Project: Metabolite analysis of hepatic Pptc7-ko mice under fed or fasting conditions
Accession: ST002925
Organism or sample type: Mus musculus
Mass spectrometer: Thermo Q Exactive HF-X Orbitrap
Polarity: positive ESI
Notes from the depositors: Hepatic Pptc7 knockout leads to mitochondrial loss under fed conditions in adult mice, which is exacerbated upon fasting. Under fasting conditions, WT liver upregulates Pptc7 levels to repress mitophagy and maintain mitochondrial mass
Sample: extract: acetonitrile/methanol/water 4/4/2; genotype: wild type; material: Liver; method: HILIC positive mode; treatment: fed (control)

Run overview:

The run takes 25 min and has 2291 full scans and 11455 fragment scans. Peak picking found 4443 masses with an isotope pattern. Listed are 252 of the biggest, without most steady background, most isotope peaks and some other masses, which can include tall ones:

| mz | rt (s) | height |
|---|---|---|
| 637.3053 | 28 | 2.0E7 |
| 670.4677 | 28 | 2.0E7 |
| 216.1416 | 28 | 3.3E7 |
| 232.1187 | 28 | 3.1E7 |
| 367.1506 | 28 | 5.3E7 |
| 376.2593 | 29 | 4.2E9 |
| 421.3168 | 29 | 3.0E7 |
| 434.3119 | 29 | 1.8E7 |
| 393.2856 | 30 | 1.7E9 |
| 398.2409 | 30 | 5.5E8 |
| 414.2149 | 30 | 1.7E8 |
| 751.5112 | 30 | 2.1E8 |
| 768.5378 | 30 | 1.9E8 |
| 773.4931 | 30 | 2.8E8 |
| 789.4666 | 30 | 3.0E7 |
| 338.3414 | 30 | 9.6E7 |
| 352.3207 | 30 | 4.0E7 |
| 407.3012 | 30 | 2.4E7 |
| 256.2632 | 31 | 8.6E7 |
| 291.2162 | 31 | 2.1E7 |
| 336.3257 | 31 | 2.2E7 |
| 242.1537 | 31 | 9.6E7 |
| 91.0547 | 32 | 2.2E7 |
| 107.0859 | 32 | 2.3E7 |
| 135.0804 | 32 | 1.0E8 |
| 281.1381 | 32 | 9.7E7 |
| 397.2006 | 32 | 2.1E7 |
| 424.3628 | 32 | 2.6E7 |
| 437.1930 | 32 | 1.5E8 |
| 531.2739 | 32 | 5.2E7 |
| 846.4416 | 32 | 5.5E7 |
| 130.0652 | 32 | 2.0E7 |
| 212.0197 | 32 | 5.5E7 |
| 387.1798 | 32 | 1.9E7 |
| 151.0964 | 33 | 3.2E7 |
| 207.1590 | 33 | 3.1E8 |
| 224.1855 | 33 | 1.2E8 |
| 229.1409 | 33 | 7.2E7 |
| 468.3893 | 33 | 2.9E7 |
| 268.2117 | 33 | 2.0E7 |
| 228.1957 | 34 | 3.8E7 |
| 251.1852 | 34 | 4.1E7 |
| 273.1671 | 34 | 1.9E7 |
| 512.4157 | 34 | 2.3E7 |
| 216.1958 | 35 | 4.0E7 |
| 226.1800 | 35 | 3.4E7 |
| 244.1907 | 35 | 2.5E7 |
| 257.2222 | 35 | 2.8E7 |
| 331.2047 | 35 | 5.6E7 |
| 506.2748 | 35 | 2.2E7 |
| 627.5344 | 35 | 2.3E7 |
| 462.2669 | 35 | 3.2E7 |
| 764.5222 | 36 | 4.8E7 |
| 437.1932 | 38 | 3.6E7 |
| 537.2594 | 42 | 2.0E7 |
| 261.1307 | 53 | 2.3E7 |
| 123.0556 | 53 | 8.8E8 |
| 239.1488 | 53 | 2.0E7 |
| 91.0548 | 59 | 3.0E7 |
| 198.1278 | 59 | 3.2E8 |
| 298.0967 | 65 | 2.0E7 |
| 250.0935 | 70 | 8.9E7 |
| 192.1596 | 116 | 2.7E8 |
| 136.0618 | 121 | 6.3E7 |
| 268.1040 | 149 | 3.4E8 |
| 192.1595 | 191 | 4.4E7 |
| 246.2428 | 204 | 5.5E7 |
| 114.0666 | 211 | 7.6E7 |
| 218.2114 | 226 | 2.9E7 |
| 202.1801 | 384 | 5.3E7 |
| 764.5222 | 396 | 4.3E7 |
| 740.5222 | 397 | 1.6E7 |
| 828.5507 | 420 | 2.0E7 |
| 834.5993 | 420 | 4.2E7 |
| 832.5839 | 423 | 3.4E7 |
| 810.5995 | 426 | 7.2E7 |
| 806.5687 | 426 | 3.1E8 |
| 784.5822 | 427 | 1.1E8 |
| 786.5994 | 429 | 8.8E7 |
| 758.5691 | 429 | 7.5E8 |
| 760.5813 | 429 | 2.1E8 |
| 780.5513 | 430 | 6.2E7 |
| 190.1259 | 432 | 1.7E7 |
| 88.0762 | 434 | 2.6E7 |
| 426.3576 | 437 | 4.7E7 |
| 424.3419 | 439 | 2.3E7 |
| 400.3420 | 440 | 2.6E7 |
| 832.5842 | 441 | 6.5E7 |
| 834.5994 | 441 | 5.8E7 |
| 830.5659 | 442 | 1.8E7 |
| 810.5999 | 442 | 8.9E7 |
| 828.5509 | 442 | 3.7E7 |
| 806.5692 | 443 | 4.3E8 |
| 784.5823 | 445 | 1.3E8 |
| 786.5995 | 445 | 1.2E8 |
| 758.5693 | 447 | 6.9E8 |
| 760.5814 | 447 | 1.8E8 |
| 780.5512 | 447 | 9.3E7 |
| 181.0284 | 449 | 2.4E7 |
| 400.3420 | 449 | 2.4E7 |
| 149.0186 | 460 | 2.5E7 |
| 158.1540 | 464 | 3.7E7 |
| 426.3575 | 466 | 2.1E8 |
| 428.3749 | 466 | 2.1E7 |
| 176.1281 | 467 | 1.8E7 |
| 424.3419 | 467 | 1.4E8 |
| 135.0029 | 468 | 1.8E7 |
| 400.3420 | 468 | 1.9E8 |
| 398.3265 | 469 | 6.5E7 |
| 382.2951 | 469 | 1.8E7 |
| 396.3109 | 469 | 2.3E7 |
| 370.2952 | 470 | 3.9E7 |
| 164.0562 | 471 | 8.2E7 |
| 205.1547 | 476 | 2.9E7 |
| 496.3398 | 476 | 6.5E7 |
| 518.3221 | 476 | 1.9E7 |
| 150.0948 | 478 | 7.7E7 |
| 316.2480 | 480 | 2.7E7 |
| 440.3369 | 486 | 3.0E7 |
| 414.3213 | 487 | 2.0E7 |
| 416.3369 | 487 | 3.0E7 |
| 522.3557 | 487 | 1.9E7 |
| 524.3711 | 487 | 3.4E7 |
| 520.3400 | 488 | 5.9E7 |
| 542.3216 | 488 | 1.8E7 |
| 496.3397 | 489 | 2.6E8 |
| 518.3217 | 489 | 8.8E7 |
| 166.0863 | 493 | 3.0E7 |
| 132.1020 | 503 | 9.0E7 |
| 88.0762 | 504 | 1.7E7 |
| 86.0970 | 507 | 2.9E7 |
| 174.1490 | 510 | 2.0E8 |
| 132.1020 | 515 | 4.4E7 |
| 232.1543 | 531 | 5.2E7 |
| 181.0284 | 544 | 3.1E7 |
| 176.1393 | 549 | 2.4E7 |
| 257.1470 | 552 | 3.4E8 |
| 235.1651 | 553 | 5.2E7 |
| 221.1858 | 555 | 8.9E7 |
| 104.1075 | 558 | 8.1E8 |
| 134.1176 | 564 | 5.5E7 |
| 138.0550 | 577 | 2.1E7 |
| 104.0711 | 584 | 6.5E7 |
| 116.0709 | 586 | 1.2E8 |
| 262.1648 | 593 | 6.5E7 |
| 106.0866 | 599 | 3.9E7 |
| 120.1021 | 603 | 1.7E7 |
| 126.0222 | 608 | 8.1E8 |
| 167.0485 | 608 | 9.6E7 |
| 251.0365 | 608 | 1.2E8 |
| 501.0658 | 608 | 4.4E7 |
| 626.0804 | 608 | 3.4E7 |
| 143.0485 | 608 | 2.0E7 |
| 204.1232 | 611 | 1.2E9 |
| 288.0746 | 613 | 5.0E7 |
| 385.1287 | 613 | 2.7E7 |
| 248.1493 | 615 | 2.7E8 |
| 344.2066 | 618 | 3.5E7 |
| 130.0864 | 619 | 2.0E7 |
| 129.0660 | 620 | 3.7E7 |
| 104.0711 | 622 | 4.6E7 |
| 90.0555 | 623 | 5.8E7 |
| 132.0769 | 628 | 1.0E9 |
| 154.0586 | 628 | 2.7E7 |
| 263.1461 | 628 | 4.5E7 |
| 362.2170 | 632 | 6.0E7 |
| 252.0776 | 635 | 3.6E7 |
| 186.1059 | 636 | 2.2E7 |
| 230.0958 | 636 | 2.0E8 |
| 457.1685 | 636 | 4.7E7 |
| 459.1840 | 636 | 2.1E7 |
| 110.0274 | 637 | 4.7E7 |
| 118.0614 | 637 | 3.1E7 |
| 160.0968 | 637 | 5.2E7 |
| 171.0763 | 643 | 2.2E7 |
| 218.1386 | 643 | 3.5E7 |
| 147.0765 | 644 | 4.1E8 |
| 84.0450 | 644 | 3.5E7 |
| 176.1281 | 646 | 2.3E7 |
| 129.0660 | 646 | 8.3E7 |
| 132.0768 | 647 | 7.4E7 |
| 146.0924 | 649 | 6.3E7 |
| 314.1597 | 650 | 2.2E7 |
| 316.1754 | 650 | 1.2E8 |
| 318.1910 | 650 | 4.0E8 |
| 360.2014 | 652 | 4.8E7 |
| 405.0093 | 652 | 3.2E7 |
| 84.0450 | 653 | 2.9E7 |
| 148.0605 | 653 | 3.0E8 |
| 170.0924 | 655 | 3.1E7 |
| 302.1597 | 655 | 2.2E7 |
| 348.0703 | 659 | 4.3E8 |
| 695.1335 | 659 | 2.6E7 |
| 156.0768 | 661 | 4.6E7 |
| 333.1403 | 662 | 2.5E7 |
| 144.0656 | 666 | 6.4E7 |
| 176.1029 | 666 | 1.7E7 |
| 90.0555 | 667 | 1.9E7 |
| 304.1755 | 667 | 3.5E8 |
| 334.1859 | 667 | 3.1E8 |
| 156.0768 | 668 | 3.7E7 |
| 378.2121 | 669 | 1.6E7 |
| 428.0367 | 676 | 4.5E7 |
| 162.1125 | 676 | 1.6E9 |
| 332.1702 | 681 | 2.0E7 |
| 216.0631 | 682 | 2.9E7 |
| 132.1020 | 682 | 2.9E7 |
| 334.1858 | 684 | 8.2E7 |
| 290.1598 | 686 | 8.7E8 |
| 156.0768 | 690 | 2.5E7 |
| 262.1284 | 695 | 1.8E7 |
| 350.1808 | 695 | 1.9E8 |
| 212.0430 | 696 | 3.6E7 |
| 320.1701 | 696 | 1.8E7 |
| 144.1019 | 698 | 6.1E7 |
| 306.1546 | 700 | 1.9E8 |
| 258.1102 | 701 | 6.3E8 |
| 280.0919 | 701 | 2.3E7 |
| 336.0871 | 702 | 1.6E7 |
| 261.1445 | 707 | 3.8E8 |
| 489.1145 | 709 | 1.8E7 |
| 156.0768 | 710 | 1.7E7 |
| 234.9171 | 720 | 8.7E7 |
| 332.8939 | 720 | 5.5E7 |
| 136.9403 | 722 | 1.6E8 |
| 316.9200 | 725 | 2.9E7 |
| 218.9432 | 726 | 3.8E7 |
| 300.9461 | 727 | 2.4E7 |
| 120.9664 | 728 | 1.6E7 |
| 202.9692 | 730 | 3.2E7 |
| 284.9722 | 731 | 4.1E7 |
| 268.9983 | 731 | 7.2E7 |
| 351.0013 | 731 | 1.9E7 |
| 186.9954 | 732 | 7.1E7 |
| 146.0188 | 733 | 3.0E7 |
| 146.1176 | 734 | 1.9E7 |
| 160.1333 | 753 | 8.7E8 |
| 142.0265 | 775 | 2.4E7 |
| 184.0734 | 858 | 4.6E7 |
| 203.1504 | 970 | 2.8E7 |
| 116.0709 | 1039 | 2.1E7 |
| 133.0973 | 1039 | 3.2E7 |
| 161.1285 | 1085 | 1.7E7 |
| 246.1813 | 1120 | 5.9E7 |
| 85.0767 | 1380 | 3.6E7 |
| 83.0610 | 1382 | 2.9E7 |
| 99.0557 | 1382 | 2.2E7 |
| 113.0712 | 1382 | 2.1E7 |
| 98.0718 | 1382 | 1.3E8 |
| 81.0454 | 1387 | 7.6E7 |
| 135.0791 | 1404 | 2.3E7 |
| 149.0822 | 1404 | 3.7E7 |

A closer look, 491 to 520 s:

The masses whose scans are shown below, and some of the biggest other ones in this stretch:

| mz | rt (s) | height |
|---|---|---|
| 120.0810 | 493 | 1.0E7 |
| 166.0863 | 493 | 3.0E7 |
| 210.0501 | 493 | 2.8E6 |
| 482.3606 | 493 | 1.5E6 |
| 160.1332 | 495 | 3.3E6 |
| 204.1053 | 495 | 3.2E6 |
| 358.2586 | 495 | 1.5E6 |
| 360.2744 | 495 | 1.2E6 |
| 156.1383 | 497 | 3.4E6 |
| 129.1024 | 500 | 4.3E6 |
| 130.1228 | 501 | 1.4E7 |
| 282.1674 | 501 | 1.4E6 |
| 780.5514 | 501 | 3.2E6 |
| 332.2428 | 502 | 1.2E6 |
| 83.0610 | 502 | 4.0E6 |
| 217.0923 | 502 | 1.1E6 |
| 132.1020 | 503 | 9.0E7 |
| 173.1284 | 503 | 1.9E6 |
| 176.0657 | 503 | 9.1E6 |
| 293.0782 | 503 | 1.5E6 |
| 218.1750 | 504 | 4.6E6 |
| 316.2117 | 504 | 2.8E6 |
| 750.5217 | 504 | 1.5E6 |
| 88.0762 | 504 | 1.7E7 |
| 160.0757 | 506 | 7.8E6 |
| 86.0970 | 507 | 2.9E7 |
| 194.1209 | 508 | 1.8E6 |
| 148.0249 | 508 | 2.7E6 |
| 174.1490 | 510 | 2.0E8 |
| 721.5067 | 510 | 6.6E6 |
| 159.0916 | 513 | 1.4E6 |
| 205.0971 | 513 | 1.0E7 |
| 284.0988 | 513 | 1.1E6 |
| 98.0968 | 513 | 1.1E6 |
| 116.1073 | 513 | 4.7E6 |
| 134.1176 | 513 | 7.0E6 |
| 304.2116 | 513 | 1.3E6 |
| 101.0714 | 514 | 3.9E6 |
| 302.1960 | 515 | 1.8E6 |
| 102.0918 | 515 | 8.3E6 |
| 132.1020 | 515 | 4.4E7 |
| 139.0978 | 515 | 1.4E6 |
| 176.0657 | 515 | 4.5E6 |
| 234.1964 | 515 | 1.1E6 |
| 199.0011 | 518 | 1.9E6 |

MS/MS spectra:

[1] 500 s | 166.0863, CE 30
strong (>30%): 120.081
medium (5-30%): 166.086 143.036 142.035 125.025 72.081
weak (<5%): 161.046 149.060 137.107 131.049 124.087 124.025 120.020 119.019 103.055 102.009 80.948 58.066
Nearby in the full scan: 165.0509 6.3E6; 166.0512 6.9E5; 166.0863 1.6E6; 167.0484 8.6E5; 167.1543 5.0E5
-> Likely Phenylalanine, NC(Cc1ccccc1)C(=O)O or a close isomer (C9H11NO2, [M+H]+). Estimated probability 0.71.
Peaks: 120.081 C8H10N+ (CH2O2 lost) | 166.086 C9H12NO2+ (precursor)
Possible structures for C9H11NO2 [M+H]+ (probability): 0.47 Phenylalanine, NC(Cc1ccccc1)C(=O)O | 0.53 not listed

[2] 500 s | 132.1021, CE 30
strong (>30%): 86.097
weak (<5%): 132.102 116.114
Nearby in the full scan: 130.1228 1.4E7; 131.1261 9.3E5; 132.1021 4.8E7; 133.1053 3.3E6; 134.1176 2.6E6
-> The ion is C6H14NO2+. A better scan would help confirm this. Estimated probability 0.98.
Peaks: 86.097 C5H12N+ (CH2O2 lost) | 132.102 C6H14NO2+ (precursor)
Possible structures for C6H13NO2 [M+H]+ (probability): 0.25 Leucine, CC(C)CC(N)C(=O)O | 0.05 Isoleucine, CCC(C)C(N)C(=O)O | 0.70 not listed

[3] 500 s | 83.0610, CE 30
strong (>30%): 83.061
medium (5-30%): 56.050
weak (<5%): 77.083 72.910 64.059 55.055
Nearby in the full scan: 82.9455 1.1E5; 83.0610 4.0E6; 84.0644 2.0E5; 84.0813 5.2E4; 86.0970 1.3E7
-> Ion C4H7N2+, likely [M+H]+ of C4H6N2; structure open. Estimated probability 0.71.
Peaks: 56.050 C3H6N+ (HCN lost) | 83.061 C4H7N2+ (precursor)
Possible structures for C4H6N2 [M+H]+ (probability): 0.13 Fomepizole, Cc1cn[nH]c1 | 0.05 2-Methylimidazole, Cc1ncc[nH]1 | 0.05 1-Methylimidazole, Cn1ccnc1 | 0.05 4-methylimidazole, Cc1cnc[nH]1 | 0.72 not listed

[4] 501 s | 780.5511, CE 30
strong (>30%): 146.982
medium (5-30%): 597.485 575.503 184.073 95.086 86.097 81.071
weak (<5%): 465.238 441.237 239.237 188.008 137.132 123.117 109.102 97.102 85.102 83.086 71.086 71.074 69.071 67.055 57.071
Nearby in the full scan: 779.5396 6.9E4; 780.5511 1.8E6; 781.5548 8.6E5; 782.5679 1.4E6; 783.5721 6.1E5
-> Ion C42H80NNaO8P+, likely [M+Na]+ of C42H80NO8P; structure open. Estimated probability 0.82. Likely class: Glycerophospholipids.
Peaks: 81.071 C6H9+ | 86.097 C5H12N+ | 95.086 C7H11+ | 146.982 C2H5NaO4P+ | 188.008 C4H8NNaO4P+ | 465.238 C23H39NaO6P+

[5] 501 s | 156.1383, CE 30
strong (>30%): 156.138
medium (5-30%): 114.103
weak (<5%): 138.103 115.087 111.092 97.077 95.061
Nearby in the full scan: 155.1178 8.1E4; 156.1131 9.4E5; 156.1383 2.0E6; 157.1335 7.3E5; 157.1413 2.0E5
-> The ion is C9H18NO+. Another ion of the same compound would help confirm this.

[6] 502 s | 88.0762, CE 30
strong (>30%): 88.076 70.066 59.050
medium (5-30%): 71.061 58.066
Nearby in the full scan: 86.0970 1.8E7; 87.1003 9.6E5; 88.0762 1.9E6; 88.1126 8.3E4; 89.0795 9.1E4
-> Ion C4H10NO+, likely [M+H]+ of C4H9NO; structure open. Estimated probability 0.72.
Peaks: 58.066 C3H8N+ (CH2O lost) | 59.050 C3H7O+ (CH3N lost) | 70.066 C4H8N+ (H2O lost) | 88.076 C4H10NO+ (precursor)
Possible structures for C4H9NO [M+H]+ (probability): 0.08 1-hydroxy-2,2-dimethylaziridine, CC1(C)CN1O | 0.07 2-ethyl-1,3-oxazetidine, CCC1NCO1 | 0.03 prop-2-enoxymethanamine, C=CCOCN | 0.82 not listed

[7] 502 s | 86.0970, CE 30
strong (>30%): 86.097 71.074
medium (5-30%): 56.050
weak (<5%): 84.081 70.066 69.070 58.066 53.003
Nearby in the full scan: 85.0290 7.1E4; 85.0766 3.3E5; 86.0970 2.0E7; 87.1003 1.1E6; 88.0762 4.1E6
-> Best ion formula, uncertain: C5H12N+. Estimated probability 0.84.
Peaks: 56.050 C3H6N+ (C2H6 lost) | 69.070 C5H9+ (NH3 lost) | 86.097 C5H12N+ (precursor)
Possible structures (probability): 0.17 n,n,n-trimethylethenaminium, C=C[N+](C)(C)C as [M]+ | 0.07 diethyl(methanidylidene)azanium, [CH-]=[N+](CC)CC as [M+H]+ | 0.03 N-ethenyl-N-methylethanamine, C=CN(C)CC as [M+H]+ | 0.73 not listed

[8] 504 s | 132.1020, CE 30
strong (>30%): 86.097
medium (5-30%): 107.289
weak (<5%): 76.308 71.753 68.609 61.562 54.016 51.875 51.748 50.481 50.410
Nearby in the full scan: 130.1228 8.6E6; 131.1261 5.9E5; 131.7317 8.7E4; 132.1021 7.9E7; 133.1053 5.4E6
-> Ion C6H14NO2+, likely [M+H]+ of C6H13NO2; structure open. Estimated probability 0.72. Likely class: Carboxylic acids and derivatives. A better scan would help confirm this.
Peaks: 86.097 C5H12N+ (CH2O2 lost)
Possible structures for C6H13NO2 [M+H]+ (probability): 0.25 Isoleucine, CCC(C)C(N)C(=O)O | 0.05 Leucine, CC(C)CC(N)C(=O)O | 0.70 not listed

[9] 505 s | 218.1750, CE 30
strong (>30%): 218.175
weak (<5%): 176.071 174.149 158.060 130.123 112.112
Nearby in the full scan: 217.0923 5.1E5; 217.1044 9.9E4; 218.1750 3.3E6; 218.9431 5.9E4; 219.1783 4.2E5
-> The ion is C11H24NO3+. A better scan would help confirm this.

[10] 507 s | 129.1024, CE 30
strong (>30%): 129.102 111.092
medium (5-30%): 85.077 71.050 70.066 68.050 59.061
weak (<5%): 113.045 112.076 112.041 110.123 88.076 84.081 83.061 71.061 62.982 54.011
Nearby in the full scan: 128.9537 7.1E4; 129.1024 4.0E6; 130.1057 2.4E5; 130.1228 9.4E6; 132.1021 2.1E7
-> Ion C6H13N2O+, likely [M+H]+ of C6H12N2O; structure open. Estimated probability 0.77.
Peaks: 59.061 C2H7N2+ (C4H6O lost) | 68.050 C4H6N+ (C2H7NO lost) | 70.066 C4H8N+ (C2H5NO lost) | 71.050 C4H7O+ (C2H6N2 lost) | 71.061 C3H7N2+ (C3H6O lost) | 85.077 C4H9N2+ (C2H4O lost) | 88.076 C4H10NO+ (C2H3N lost) | 111.092 C6H11N2+ (H2O lost) | 112.076 C6H10NO+ (NH3 lost) | 129.102 C6H13N2O+ (precursor)

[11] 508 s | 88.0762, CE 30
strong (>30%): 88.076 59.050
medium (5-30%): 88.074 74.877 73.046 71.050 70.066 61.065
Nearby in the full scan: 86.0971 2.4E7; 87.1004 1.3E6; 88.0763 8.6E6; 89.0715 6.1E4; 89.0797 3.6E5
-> Best ion formula, uncertain: C4H10NO+. Estimated probability 0.88.
Peaks: 59.050 C3H7O+ (CH3N lost) | 61.065 C3H9O+ (HCN lost) | 70.066 C4H8N+ (H2O lost) | 71.050 C4H7O+ (NH3 lost) | 88.076 C4H10NO+ (precursor)
Possible structures for C4H9NO [M+H]+ (probability): 0.14 3-ethyloxiran-2-amine, CCC1OC1N | 0.12 3,3-dimethyloxiran-2-amine, CC1(C)OC1N | 0.09 Isobutyramide, CC(C)C(N)=O | 0.65 not listed

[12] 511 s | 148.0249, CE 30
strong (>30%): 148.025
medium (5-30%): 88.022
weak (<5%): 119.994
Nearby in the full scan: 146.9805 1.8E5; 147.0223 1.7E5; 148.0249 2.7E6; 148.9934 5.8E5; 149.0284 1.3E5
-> The ion is C5H10NS2+. Estimated probability 1.00.
Peaks: 88.022 C3H6NS+ (C2H4S lost) | 148.025 C5H10NS2+ (precursor)

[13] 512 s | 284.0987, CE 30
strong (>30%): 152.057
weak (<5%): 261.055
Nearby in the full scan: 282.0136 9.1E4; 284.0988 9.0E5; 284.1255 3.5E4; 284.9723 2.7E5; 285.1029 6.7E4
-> Ion C10H14N5O5+, likely [M+H]+ of C10H13N5O5; structure open. Estimated probability 0.72.
Peaks: 152.057 C5H6N5O+
Possible structures for C10H13N5O5 [M+H]+ (probability): 0.32 Guanosine, Nc1nc2c(ncn2C2OC(CO)C(O)C2O)c(=O)[nH]1 | 0.04 Crotonoside, Nc1nc(O)nc2c1ncn2C1OC(CO)C(O)C1O | 0.64 not listed

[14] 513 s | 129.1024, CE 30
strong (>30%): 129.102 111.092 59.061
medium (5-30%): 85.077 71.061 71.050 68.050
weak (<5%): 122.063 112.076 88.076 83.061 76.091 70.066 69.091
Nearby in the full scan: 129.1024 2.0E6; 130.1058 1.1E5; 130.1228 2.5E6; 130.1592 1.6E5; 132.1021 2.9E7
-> Ion C6H13N2O+, likely [M+H]+ of C6H12N2O; structure open. Estimated probability 0.77.
Peaks: 59.061 C2H7N2+ (C4H6O lost) | 68.050 C4H6N+ (C2H7NO lost) | 70.066 C4H8N+ (C2H5NO lost) | 71.050 C4H7O+ (C2H6N2 lost) | 71.061 C3H7N2+ (C3H6O lost) | 83.061 C4H7N2+ (C2H6O lost) | 85.077 C4H9N2+ (C2H4O lost) | 88.076 C4H10NO+ (C2H3N lost) | 111.092 C6H11N2+ (H2O lost) | 112.076 C6H10NO+ (NH3 lost) | 129.102 C6H13N2O+ (precursor)

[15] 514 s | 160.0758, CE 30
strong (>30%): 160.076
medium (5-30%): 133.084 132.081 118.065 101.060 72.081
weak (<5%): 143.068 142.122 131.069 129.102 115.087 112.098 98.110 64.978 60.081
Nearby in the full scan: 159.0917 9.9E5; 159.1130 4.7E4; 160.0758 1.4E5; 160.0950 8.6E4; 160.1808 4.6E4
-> Ion C10H10NO+, likely [M+H]+ of C10H9NO; structure open. The spectrum may be mixed.

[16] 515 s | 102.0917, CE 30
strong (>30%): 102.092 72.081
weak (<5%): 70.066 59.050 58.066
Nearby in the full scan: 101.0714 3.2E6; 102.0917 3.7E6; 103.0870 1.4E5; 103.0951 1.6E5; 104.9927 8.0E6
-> Best ion formula, uncertain: C5H12NO+. Estimated probability 0.86.
Peaks: 70.066 C4H8N+ (CH4O lost) | 72.081 C4H10N+ (CH2O lost) | 102.092 C5H12NO+ (precursor)

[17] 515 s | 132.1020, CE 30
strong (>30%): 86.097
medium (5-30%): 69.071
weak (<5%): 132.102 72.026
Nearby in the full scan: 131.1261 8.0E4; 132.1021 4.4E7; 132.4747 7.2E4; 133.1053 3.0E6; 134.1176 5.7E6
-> Ion C6H14NO2+, likely [M+H]+ of C6H13NO2; structure open. Estimated probability 0.80. Likely class: Carboxylic acids and derivatives.
Peaks: 69.071 C5H9+ (CH5NO2 lost) | 86.097 C5H12N+ (CH2O2 lost) | 132.102 C6H14NO2+ (precursor)
Possible structures for C6H13NO2 [M+H]+ (probability): 0.32 Leucine, CC(C)CC(N)C(=O)O | 0.09 Isoleucine, CCC(C)C(N)C(=O)O | 0.04 Norleucine, CCCCC(N)C(=O)O | 0.55 not listed

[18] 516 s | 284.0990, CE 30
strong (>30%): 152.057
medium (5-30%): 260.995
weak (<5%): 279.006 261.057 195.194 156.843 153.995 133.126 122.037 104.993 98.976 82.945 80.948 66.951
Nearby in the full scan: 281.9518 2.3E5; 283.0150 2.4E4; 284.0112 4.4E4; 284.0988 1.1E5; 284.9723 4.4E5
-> The ion is C10H14N5O5+. A better scan would help confirm this. Estimated probability 0.97.
Peaks: 152.057 C5H6N5O+
Possible structures for C10H13N5O5 [M+H]+ (probability): 0.29 Guanosine, Nc1nc2c(ncn2C2OC(CO)C(O)C2O)c(=O)[nH]1 | 0.05 Crotonoside, Nc1nc(O)nc2c1ncn2C1OC(CO)C(O)C1O | 0.66 not listed

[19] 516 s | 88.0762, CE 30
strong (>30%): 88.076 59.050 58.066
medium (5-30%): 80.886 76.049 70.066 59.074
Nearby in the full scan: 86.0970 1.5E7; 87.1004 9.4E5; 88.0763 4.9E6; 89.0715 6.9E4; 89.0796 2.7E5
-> Ion C4H10NO+, likely [M+H]+ of C4H9NO; structure open. Estimated probability 0.84.
Peaks: 58.066 C3H8N+ (CH2O lost) | 59.050 C3H7O+ (CH3N lost) | 70.066 C4H8N+ (H2O lost) | 88.076 C4H10NO+ (precursor)
Possible structures for C4H9NO [M+H]+ (probability): 0.25 Morpholine, C1COCCN1 | 0.13 Isobutyramide, CC(C)C(N)=O | 0.07 3,3-dimethylaziridin-2-ol, CC1(C)NC1O | 0.07 3-aminobut-3-en-2-ol, C=C(N)C(C)O | 0.05 2,3,3-trimethyloxaziridine, CN1OC1(C)C | 0.43 not listed

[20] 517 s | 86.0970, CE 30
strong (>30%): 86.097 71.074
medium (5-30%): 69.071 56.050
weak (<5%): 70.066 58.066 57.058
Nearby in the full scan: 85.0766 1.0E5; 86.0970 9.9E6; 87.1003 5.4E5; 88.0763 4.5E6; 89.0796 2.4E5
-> Best ion formula, uncertain: C5H12N+. Estimated probability 0.84.
Peaks: 56.050 C3H6N+ (C2H6 lost) | 69.071 C5H9+ (NH3 lost) | 86.097 C5H12N+ (precursor)
Possible structures (probability): 0.17 n,n,n-trimethylethenaminium, C=C[N+](C)(C)C as [M]+ | 0.07 diethyl(methanidylidene)azanium, [CH-]=[N+](CC)CC as [M+H]+ | 0.03 N-ethenyl-N-methylethanamine, C=CN(C)CC as [M+H]+ | 0.73 not listed

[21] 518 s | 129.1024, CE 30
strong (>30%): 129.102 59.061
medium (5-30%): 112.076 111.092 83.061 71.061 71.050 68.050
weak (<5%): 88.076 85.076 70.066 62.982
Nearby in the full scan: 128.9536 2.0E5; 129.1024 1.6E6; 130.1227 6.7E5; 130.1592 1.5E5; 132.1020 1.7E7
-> Ion C6H13N2O+, likely [M+H]+ of C6H12N2O; structure open. Estimated probability 0.76.
Peaks: 59.061 C2H7N2+ (C4H6O lost) | 68.050 C4H6N+ (C2H7NO lost) | 70.066 C4H8N+ (C2H5NO lost) | 71.050 C4H7O+ (C2H6N2 lost) | 71.061 C3H7N2+ (C3H6O lost) | 83.061 C4H7N2+ (C2H6O lost) | 85.076 C4H9N2+ (C2H4O lost) | 88.076 C4H10NO+ (C2H3N lost) | 111.092 C6H11N2+ (H2O lost) | 112.076 C6H10NO+ (NH3 lost) | 129.102 C6H13N2O+ (precursor)

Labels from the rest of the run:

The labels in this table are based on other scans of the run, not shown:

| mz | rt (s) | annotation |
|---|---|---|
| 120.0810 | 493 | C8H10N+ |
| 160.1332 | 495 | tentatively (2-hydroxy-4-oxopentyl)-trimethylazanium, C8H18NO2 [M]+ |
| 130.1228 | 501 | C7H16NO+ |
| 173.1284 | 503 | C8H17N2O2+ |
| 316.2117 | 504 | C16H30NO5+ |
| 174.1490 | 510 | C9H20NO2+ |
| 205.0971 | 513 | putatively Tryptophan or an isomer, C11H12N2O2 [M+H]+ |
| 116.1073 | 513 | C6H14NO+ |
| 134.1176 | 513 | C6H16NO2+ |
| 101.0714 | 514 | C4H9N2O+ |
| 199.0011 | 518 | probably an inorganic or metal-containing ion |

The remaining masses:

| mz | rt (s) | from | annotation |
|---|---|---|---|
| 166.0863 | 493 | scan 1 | likely Phenylalanine or an isomer, C9H11NO2 [M+H]+ |
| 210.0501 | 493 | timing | probably [M+2Na-H]+ of the molecule that gives 166.0863 (likely Phenylalanine or an isomer) |
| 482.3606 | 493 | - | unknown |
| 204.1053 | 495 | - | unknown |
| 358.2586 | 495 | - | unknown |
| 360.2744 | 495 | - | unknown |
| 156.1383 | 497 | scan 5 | probably C9H18NO+ |
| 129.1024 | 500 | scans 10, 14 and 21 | probably C6H12N2O [M+H]+ |
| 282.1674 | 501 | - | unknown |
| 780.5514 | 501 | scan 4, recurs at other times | probably C42H80NO8P [M+Na]+ (perhaps background, or a peak's tail) |
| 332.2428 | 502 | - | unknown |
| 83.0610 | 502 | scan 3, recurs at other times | probably C4H6N2 [M+H]+ (perhaps background, or a peak's tail) |
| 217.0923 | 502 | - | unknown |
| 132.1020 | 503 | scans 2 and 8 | probably C6H13NO2 [M+H]+ |
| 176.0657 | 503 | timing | probably [M+2Na-H]+ of the molecule that gives 132.1020 (C6H13NO2) |
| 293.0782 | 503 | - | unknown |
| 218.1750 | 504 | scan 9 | probably C11H24NO3+ |
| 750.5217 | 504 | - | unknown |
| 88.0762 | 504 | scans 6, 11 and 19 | probably C4H9NO [M+H]+ |
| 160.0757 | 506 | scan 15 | probably C10H9NO [M+H]+ (the spectrum may be mixed) |
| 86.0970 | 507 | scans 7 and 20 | tentatively C5H12N+ |
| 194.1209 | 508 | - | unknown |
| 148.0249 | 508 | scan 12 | C5H10NS2+ |
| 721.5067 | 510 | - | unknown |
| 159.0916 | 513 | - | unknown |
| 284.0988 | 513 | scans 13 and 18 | probably C10H13N5O5 [M+H]+ |
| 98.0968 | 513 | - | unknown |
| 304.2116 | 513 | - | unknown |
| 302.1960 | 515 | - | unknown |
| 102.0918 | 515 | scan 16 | tentatively C5H12NO+ |
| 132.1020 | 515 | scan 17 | probably C6H13NO2 [M+H]+ |
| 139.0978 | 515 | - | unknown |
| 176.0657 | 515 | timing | probably [M+2Na-H]+ of the molecule that gives 132.1020 (C6H13NO2) |
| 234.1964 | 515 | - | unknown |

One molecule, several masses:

- At 493 s, 2 masses probably come from one molecule, likely Phenylalanine or an isomer (C9H11NO2): 166.0863 [M+H]+ and 210.0501 [M+2Na-H]+.
- At 503 s, 2 masses probably come from one molecule, C6H13NO2: 132.1020 [M+H]+ and 176.0657 [M+2Na-H]+.
- At 515 s, 2 masses probably come from one molecule, C6H13NO2: 132.1020 [M+H]+ and 176.0657 [M+2Na-H]+.